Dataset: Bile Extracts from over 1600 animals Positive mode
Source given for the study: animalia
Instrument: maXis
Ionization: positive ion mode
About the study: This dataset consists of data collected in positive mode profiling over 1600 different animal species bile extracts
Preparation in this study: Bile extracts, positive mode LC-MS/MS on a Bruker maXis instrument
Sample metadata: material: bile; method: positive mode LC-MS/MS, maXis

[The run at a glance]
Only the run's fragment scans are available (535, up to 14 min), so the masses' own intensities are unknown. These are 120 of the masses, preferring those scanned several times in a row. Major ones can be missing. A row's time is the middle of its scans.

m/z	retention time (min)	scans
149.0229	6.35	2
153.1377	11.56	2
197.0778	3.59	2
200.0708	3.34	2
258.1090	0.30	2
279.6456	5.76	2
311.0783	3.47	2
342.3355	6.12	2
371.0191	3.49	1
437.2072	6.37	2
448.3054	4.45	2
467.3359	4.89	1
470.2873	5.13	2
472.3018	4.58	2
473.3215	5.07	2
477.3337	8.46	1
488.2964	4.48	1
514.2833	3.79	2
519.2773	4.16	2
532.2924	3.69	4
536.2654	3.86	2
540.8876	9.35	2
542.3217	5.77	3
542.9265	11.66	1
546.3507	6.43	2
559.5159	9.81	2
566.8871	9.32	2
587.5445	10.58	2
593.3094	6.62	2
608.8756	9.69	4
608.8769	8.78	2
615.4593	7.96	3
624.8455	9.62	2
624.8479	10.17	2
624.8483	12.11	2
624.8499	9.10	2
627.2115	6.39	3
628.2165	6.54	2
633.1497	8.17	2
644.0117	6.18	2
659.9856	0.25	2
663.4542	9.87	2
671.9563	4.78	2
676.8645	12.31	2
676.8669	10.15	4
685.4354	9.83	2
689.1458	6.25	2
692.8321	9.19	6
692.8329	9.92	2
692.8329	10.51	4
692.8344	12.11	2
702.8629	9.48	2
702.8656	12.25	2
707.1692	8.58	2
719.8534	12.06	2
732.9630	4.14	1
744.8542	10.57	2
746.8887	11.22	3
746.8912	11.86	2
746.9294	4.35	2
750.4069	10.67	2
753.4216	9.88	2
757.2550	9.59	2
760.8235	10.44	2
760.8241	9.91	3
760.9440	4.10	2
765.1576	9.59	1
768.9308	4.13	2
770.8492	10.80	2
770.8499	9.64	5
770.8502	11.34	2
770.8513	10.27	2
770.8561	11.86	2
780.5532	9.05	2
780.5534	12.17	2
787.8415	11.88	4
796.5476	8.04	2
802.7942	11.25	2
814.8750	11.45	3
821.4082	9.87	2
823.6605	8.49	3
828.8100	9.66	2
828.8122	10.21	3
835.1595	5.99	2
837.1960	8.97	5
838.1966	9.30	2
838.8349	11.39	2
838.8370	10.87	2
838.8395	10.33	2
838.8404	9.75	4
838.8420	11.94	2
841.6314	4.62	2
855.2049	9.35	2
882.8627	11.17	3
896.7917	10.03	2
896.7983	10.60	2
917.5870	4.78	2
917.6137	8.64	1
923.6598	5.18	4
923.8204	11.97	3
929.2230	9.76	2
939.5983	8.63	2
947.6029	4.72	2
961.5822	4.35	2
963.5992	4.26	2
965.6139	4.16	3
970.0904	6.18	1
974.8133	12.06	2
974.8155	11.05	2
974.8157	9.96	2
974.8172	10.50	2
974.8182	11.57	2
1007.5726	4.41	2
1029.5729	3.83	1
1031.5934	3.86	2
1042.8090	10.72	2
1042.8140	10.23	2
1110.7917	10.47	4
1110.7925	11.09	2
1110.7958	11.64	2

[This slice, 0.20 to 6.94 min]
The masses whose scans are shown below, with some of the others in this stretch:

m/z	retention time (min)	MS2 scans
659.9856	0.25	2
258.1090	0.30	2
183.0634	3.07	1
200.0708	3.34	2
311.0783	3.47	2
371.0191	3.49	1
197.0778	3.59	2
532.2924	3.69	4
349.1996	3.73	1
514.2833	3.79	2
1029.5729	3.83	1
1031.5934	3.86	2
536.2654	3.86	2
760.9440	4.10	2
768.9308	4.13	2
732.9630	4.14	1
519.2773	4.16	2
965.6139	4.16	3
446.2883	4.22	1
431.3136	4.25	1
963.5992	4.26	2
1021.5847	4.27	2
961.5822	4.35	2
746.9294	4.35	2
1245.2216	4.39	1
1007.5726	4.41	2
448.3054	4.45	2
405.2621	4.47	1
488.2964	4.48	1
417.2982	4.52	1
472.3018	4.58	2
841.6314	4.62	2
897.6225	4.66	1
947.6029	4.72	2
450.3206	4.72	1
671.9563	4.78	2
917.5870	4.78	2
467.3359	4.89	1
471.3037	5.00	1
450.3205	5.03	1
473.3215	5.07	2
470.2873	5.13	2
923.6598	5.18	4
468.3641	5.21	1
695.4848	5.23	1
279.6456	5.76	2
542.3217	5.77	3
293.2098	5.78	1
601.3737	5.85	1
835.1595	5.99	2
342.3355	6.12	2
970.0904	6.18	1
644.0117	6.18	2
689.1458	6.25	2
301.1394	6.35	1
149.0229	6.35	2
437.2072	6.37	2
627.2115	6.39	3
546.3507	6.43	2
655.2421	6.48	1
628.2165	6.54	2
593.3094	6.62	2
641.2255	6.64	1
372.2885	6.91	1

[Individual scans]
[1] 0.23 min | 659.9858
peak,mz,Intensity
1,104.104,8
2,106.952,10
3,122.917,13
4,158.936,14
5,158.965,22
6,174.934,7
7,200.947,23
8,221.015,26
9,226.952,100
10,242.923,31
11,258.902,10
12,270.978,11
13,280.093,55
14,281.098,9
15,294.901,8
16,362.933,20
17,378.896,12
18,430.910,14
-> Likely inorganic or metal-containing ion. This scan alone may not settle the call.

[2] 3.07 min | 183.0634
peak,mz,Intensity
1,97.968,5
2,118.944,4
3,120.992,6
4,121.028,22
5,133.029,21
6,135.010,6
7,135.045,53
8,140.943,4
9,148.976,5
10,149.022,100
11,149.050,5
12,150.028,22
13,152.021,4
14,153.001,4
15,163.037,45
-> Likely formula C9H10O4 ([M+H]+, ion C9H11O4+).
Peak assignments: 121.028: C7H5O2+ loss of C2H6O2; 133.029: C8H5O2+; 135.045: C8H7O2+ loss of CH4O2; 149.022: C8H5O3+

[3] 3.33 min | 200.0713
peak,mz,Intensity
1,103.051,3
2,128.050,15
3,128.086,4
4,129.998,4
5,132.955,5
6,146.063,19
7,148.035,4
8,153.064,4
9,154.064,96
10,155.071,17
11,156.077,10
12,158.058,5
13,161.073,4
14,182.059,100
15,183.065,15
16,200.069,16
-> Ranked ion formulas (unconfirmed): C12H10NO2+, score 0.96. The first would be C12H9NO2 as [M+H]+. Under C12H10NO2+: fragment formulas: 182.059 C12H8NO+, 154.064 C11H8N+, 128.050 C9H6N+.

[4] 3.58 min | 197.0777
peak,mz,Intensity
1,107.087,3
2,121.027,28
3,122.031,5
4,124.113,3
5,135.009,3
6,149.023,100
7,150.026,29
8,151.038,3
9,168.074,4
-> Unassigned.

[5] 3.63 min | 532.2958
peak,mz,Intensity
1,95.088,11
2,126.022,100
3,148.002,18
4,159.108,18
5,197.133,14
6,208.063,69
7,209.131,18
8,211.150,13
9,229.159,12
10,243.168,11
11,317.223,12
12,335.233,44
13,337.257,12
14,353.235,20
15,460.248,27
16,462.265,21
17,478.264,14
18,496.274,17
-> Likely formula C26H45NO8S ([M+H]+, ion C26H46NO8S+). Class: Steroids and steroid derivatives. This scan alone may not settle the call.
Peak assignments: 126.022: C2H8NO3S+; 197.133: C15H17+; 208.063: C7H14NO4S+; 209.131: C16H17+; 211.150: C13H23S+; 229.159: C16H21O+; 317.223: C24H29+; 478.264: C26H40NO5S+ loss of 3 H2O; 496.274: C26H42NO6S+ loss of 2 H2O

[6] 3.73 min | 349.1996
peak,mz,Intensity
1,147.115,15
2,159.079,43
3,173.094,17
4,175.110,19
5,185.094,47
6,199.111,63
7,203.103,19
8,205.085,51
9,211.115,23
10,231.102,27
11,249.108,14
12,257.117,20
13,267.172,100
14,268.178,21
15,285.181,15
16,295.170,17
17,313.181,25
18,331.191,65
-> Likely formula C20H28O5 ([M+H]+, ion C20H29O5+).
Peak assignments: 175.110: C12H15O+ loss of C8H14O4; 185.094: C13H13O+ loss of C7H16O4; 199.111: C14H15O+ loss of C6H14O4; 205.085: C12H13O3+ loss of C8H16O2; 231.102: C14H15O3+ loss of C6H14O2; 267.172: C19H23O+; 295.170: C20H23O2+ loss of 3 H2O; 313.181: C20H25O3+ loss of 2 H2O; 331.191: C20H27O4+ loss of H2O

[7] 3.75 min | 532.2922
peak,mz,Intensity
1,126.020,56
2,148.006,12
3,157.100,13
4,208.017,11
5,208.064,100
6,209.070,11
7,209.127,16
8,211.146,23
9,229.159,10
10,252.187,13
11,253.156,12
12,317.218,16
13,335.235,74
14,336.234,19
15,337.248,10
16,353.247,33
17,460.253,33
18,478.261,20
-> Tentative composition C26H46NO8S+. This scan alone may not settle the call.
Structure candidates for C26H45NO8S [M+H]+, most likely first: 0.12 CC(CCC(=O)NCCS(=O)(=O)O)C1CCC2(O)C3C(O)CC4CC(O)CC(O)C4(C)C3CCC12C; 0.07 CC(CCC(=O)NCCS(=O)(=O)O)C1CCC2C3C(O)CC4C(O)C(O)CCC4(C)C3CC(O)C12C; 0.03 CC(CCC(=O)NCCS(=O)(=O)O)C1CCC2C3C(O)C(O)C4CC(O)CCC4(C)C3CC(O)C12C (in silico); 0.78 other
Peak assignments: 126.020: C5H4NO3+; 148.006: C4H6NO3S+; 157.100: C12H13+; 208.064: C7H14NO4S+; 211.146: C16H19+; 229.159: C16H21O+; 335.235: C24H31O+; 460.253: C26H38NO4S+; 478.261: C26H40NO5S+ loss of 3 H2O

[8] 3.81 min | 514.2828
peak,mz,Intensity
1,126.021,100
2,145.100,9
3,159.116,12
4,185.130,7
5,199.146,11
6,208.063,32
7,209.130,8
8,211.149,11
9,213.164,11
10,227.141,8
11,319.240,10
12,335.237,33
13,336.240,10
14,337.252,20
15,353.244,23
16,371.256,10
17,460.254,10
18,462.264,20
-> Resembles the [M+H-H2O]+ spectrum of taurohyocholic acid (CC(CCC(=O)NCCS(=O)(=O)O)C1CCC2C3C(O)C(O)C4CC(O)CCC4(C)C3CCC12C, m/z 498.2884); the precursor differs by +O. Ion formula C26H44NO7S+. Reads as an extra oxygen (hydroxylated or oxidized form). The link is tentative.
Peak assignments: 126.021: C2H8NO3S+; 145.100: C11H13+; 159.116: C12H15+; 199.146: C15H19+; 208.063: C7H14NO4S+; 209.130: C16H17+; 211.149: C16H19+; 213.164: C16H21+; 227.141: C16H19O+; 319.240: C24H31+; 337.252: C24H33O+; 353.244: C24H33O2+; 371.256: C24H35O3+

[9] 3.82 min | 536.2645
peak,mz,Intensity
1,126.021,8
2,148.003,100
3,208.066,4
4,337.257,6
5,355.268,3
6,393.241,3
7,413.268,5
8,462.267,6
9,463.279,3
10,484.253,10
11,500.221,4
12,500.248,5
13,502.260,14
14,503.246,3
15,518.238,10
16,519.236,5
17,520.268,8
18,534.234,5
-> Level 3: related to the [M+Na]+ ion of taurohyocholic acid, CC(CCC(=O)NCCS(=O)(=O)O)C1CCC2C3C(O)C(O)C4CC(O)CCC4(C)C3CCC12C, with -H2 (-2.0157 Da). So [M+Na]+ of C26H43NO7S. Treat the relationship as a lead only.
Peak assignments: 126.021: C2H8NO3S+; 519.236: C26H40NaO7S+ loss of NH3

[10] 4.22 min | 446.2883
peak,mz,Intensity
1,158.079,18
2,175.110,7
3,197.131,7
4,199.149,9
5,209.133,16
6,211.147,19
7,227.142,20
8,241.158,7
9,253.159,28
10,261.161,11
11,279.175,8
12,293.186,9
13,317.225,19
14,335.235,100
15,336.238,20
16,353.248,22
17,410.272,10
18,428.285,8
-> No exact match. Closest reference: glycohyocholic acid, CC(CCC(=O)NCC(=O)O)C1CCC2C3C(O)C(O)C4CC(O)CCC4(C)C3CCC12C ([M+H-H2O]+ 448.3057), shifted by -2.0157 (-H2). Ion formula C26H40NO5+. The scaffold is a hypothesis.
Peak assignments: 158.079: C7H12NO3+; 175.110: C12H15O+; 197.131: C15H17+; 199.149: C15H19+; 209.133: C16H17+; 211.147: C16H19+; 227.142: C16H19O+; 241.158: C17H21O+; 253.159: C18H21O+ loss of C8H19NO4; 317.225: C24H29+; 335.235: C24H31O+; 353.248: C24H33O2+ loss of C2H7NO3; 410.272: C26H36NO3+ loss of 2 H2O

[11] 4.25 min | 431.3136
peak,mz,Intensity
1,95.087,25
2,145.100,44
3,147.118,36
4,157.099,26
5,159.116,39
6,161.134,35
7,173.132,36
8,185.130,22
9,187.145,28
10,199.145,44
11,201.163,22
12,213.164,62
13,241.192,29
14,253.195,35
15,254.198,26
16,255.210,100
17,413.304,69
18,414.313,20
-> Ion formula C27H43O4+; adduct and structure open. Class: Steroids and steroid derivatives.
Peak assignments: 95.087: C7H11+; 145.100: C11H13+; 159.116: C12H15+; 173.132: C13H17+; 185.130: C14H17+; 201.163: C15H21+; 213.164: C16H21+; 241.192: C18H25+ loss of C9H18O4; 253.195: C19H25+ loss of C8H18O4; 255.210: C19H27+ loss of C8H16O4; 413.304: C27H41O3+ loss of H2O

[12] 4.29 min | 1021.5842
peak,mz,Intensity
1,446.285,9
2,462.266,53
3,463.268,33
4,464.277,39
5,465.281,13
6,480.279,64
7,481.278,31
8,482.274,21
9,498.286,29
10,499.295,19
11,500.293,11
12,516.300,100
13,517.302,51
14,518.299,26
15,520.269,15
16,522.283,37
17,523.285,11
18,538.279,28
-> Tentative composition C52H90N2NaO12S2+. Class: Steroids and steroid derivatives.
Structure candidates for C26H45NO6S [2M+Na]+, most likely first: 0.16 Taurochenodeoxycholic acid, CC(CCC(=O)NCCS(=O)(=O)O)C1CCC2C3C(O)CC4CC(O)CCC4(C)C3CCC12C; 0.09 Taurodeoxycholic acid, CC(CCC(=O)NCCS(=O)(=O)O)C1CCC2C3CCC4CC(O)CCC4(C)C3CC(O)C12C; 0.75 other

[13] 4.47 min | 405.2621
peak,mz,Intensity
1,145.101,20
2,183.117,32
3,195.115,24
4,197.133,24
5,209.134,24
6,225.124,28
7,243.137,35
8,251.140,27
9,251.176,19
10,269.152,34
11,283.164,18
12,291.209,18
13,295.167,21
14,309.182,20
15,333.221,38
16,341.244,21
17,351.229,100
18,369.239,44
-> Ion formula C24H37O5+; adduct and structure open. Class: Steroids and steroid derivatives.
Peak assignments: 145.101: C11H13+; 183.117: C14H15+; 195.115: C15H15+; 197.133: C15H17+; 209.134: C16H17+; 243.137: C16H19O2+ loss of C8H18O3; 291.209: C22H27+; 309.182: C21H25O2+; 333.221: C24H29O+; 341.244: C23H33O2+ loss of CH2O2 + H2O; 351.229: C24H31O2+ loss of 3 H2O; 369.239: C24H33O3+ loss of 2 H2O

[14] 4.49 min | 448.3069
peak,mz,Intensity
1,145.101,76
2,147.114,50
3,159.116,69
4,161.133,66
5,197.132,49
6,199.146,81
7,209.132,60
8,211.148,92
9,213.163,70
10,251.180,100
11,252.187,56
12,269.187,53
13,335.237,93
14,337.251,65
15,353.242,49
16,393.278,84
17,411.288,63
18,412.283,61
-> Tentative composition C26H42NO5+.
Peak assignments: 145.101: C11H13+; 159.116: C12H15+; 161.133: C12H17+; 197.132: C15H17+; 199.146: C15H19+; 209.132: C16H17+; 211.148: C16H19+; 213.163: C16H21+; 269.187: C19H25O+ loss of C7H17NO4; 335.237: C24H31O+; 337.251: C24H33O+; 412.283: C26H38NO3+ loss of 2 H2O

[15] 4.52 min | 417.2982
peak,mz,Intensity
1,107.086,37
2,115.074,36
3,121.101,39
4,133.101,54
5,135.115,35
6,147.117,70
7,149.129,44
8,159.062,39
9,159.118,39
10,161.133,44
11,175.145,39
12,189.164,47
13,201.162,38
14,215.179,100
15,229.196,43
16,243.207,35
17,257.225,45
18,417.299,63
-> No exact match. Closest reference: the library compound, CC(CCC(O)C(C)C(=O)O)C1CCC2C3C(O)CC4CC(O)CCC4(C)C3CCC12C ([M+H-2H2O]+ 415.3207), shifted by +1.9793 (+O -CH2). That gives C26H41O4+. Treat the relationship as a lead only.
Peak assignments: 107.086: C8H11+; 121.101: C9H13+; 133.101: C10H13+; 135.115: C10H15+; 147.117: C11H15+; 159.118: C12H15+; 161.133: C12H17+; 189.164: C14H21+; 201.162: C15H21+; 215.179: C16H23+; 229.196: C17H25+ loss of C9H16O4; 257.225: C19H29+ loss of C7H12O4; 417.299: C26H41O4+ precursor

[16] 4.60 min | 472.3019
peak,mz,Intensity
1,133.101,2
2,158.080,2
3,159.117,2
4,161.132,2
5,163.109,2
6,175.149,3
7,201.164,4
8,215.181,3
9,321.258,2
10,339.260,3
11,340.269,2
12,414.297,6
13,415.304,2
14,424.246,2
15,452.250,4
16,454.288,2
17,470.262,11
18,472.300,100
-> Ion formula C26H43NNaO5+; adduct and structure open. Class: Steroids and steroid derivatives. This scan alone may not settle the call.
Peak assignments: 133.101: C10H13+; 159.117: C12H15+; 161.132: C12H17+; 163.109: C9H16NaO+; 175.149: C13H19+; 201.164: C15H21+; 321.258: C24H33+; 454.288: C26H41NNaO4+ loss of H2O; 472.300: C26H43NNaO5+ precursor

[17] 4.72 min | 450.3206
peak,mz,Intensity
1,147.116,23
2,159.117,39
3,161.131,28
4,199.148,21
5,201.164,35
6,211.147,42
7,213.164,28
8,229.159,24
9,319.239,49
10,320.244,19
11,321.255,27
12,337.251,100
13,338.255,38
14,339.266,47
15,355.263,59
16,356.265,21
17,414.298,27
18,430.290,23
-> Likely formula C26H43NO5 ([M+H]+, ion C26H44NO5+). Class: Steroids and steroid derivatives.
Structure candidates for C26H43NO5 [M+H]+, most likely first: 0.06 Glycohyodeoxycholic acid, CC(CCC(=O)NCC(=O)O)C1CCC2C3CC(O)C4CC(O)CCC4(C)C3CCC12C; 0.05 glycodeoxycholic acid, CC(CCC(=O)NCC(=O)O)C1CCC2C3CCC4CC(O)CCC4(C)C3CC(O)C12C; 0.04 Glycoursodeoxycholic acid, CC(CCC(=O)NCC(=O)O)C1CCC2C3C(O)CC4CC(O)CCC4(C)C3CCC12C; 0.85 other
Peak assignments: 147.116: C11H15+; 159.117: C12H15+; 161.131: C12H17+; 199.148: C15H19+; 201.164: C15H21+; 211.147: C16H19+; 213.164: C16H21+; 229.159: C16H21O+; 319.239: C24H31+; 321.255: C24H33+; 337.251: C24H33O+; 339.266: C24H35O+; 355.263: C24H35O2+; 414.298: C26H40NO3+ loss of 2 H2O

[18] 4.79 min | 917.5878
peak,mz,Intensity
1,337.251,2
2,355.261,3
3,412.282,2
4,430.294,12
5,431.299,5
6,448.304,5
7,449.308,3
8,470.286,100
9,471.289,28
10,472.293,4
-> Tentative composition C52H82N2NaO10+.

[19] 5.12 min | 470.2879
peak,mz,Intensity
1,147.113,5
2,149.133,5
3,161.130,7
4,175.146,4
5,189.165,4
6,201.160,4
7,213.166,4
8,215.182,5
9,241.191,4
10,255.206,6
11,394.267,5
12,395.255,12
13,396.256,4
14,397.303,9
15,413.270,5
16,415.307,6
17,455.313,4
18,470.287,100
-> Likely formula C26H41NO5 ([M+Na]+, ion C26H41NNaO5+). Class: Steroids and steroid derivatives. This ion alone may not settle the call.
Peak assignments: 149.133: C11H17+; 189.165: C14H21+; 395.255: C24H36NaO3+ loss of C2H5NO2; 413.270: C26H37O4+; 470.287: C26H41NNaO5+ precursor

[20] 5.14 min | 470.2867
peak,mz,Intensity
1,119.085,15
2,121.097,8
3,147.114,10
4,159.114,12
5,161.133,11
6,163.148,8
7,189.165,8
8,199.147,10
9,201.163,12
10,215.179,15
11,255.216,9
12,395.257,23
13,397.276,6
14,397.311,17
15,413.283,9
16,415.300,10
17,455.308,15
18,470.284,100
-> Likely formula C26H41NO5 ([M+Na]+, ion C26H41NNaO5+). Class: Steroids and steroid derivatives. This ion alone may not settle the call.
Peak assignments: 119.085: C9H11+; 161.133: C12H17+; 163.148: C12H19+; 189.165: C14H21+; 201.163: C15H21+; 397.276: C26H37O3+; 470.284: C26H41NNaO5+ precursor

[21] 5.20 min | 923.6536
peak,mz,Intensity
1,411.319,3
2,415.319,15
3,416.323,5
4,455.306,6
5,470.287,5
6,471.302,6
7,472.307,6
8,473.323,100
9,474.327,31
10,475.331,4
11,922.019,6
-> Ion formula C54H92NaO10+; adduct and structure open. Class: Steroids and steroid derivatives.

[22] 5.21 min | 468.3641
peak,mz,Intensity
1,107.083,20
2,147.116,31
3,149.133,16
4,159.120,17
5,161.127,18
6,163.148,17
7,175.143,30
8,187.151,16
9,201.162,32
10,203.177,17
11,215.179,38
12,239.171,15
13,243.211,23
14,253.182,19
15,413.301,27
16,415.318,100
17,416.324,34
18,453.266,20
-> Likely formula C27H46O5 ([M+NH4]+, ion C27H50NO5+). Class: Steroids and steroid derivatives.
Peak assignments: 147.116: C11H15+; 149.133: C11H17+; 163.148: C12H19+; 201.162: C15H21+; 203.177: C15H23+; 215.179: C16H23+; 243.211: C18H27+; 415.318: C27H43O3+ loss of 2 H2O + NH3

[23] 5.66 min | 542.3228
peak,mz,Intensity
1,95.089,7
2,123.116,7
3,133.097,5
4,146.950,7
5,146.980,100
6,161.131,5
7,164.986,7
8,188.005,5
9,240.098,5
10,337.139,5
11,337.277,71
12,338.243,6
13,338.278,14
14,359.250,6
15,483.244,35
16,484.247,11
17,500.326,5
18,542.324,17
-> Likely formula C26H50NO7P ([M+Na]+, ion C26H50NNaO7P+). Class: Glycerophospholipids.
Peak assignments: 123.116: C9H15+; 146.980: C2H5NaO4P+; 338.243: C16H37NO4P+; 483.244: C23H41NaO7P+ loss of C3H9N; 542.324: C26H50NNaO7P+ precursor

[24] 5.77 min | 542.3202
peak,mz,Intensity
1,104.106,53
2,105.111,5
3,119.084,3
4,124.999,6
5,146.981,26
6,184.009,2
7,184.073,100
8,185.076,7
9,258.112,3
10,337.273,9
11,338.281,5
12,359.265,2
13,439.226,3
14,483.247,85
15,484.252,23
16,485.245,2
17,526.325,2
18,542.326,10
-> Ion formula C26H50NNaO7P+; adduct and structure open. Class: Glycerophospholipids.
Peak assignments: 104.106: C5H14NO+; 146.981: C2H5NaO4P+; 483.247: C23H41NaO7P+ loss of C3H9N; 542.326: C26H50NNaO7P+ precursor

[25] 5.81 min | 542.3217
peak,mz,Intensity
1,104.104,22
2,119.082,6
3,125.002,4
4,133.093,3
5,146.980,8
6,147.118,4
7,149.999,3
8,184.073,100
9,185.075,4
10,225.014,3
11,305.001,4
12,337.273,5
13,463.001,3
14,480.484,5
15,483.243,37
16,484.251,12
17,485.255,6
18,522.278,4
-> Tentative composition C26H50NNaO7P+. Class: Glycerophospholipids.
Peak assignments: 483.243: C23H41NaO7P+ loss of C3H9N

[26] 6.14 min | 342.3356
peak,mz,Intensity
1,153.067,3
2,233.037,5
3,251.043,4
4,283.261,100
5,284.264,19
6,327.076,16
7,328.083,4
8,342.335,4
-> [M]+ of C21H44NO2; a weak lead is hexadecanoylcholine, CCCCCCCCCCCCCCCC(=O)OCC[N+](C)(C)C or something close to it.
Peak assignments: 283.261: C18H35O2+ loss of C3H9N; 342.335: C21H44NO2+ precursor

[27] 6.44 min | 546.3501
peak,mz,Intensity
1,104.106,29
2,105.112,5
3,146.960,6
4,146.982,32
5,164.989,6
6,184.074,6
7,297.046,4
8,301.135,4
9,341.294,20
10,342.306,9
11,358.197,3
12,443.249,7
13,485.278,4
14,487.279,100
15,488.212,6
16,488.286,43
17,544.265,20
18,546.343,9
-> A weak lead: LPC 18:0, C26H54NO7P, [M+Na]+.
Peak assignments: 104.106: C5H14NO+; 146.982: C2H5NaO4P+; 443.249: C21H41NaO6P+ loss of C5H13NO; 487.279: C23H45NaO7P+ loss of C3H9N

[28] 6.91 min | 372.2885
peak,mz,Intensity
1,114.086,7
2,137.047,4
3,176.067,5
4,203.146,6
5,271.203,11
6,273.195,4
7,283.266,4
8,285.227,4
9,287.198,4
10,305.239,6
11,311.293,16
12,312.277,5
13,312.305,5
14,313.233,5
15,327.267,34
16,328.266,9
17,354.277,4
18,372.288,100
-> Mass differences fit H2O to 354.277, CH3NO to 327.267.

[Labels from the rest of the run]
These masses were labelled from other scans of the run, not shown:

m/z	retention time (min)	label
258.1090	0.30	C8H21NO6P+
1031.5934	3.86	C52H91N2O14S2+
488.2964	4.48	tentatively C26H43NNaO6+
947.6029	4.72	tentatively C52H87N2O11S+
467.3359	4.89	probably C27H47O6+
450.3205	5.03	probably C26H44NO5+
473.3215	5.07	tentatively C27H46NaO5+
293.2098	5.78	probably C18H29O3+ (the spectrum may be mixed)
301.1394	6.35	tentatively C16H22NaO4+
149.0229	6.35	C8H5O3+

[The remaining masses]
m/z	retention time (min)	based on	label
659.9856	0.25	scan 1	probably an inorganic or metal-containing ion
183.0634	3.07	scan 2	probably C9H10O4 [M+H]+
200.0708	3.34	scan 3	not assigned
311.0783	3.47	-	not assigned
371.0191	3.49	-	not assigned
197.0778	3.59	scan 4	not assigned
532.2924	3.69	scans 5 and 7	probably C26H45NO8S [M+H]+
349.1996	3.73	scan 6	probably C20H28O5 [M+H]+
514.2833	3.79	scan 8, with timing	probably [M+H]+ of the molecule that gives 536.2654 (C26H43NO7S)
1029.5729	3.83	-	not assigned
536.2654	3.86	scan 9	probably C26H43NO7S [M+Na]+
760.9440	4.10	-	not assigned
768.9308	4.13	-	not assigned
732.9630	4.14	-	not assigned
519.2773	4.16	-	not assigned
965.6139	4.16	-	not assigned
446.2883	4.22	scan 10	C26H40NO5+
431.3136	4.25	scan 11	C27H43O4+
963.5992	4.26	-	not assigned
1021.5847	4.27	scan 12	tentatively C52H90N2NaO12S2+
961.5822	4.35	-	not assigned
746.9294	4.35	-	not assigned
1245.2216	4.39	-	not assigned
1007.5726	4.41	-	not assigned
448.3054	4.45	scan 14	tentatively C26H42NO5+
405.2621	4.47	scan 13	C24H37O5+
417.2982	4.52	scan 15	C26H41O4+
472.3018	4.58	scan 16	probably C26H43NNaO5+
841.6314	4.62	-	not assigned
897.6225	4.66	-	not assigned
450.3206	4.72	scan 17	probably C26H43NO5 [M+H]+
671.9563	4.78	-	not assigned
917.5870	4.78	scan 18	tentatively C52H82N2NaO10+
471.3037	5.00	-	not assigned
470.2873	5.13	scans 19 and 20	probably C26H41NO5 [M+Na]+
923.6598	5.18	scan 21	C54H92NaO10+
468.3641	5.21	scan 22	probably C27H46O5 [M+NH4]+
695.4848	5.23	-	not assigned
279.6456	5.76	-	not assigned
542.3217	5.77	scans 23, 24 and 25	probably C26H50NO7P [M+Na]+
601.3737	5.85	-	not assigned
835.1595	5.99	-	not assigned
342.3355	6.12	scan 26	tentatively hexadecanoylcholine or an isomer, C21H44NO2 [M]+
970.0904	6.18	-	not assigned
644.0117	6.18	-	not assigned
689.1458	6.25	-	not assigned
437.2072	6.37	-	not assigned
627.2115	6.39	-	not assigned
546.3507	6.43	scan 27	tentatively LPC 18:0, C26H54NO7P [M+Na]+
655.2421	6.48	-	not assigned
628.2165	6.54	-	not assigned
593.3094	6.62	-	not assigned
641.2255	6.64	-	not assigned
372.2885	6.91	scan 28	not assigned

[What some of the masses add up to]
- At 3.86 min, 2 masses probably come from one molecule, C26H43NO7S: 536.2654 [M+Na]+ and 514.2833 [M+H]+.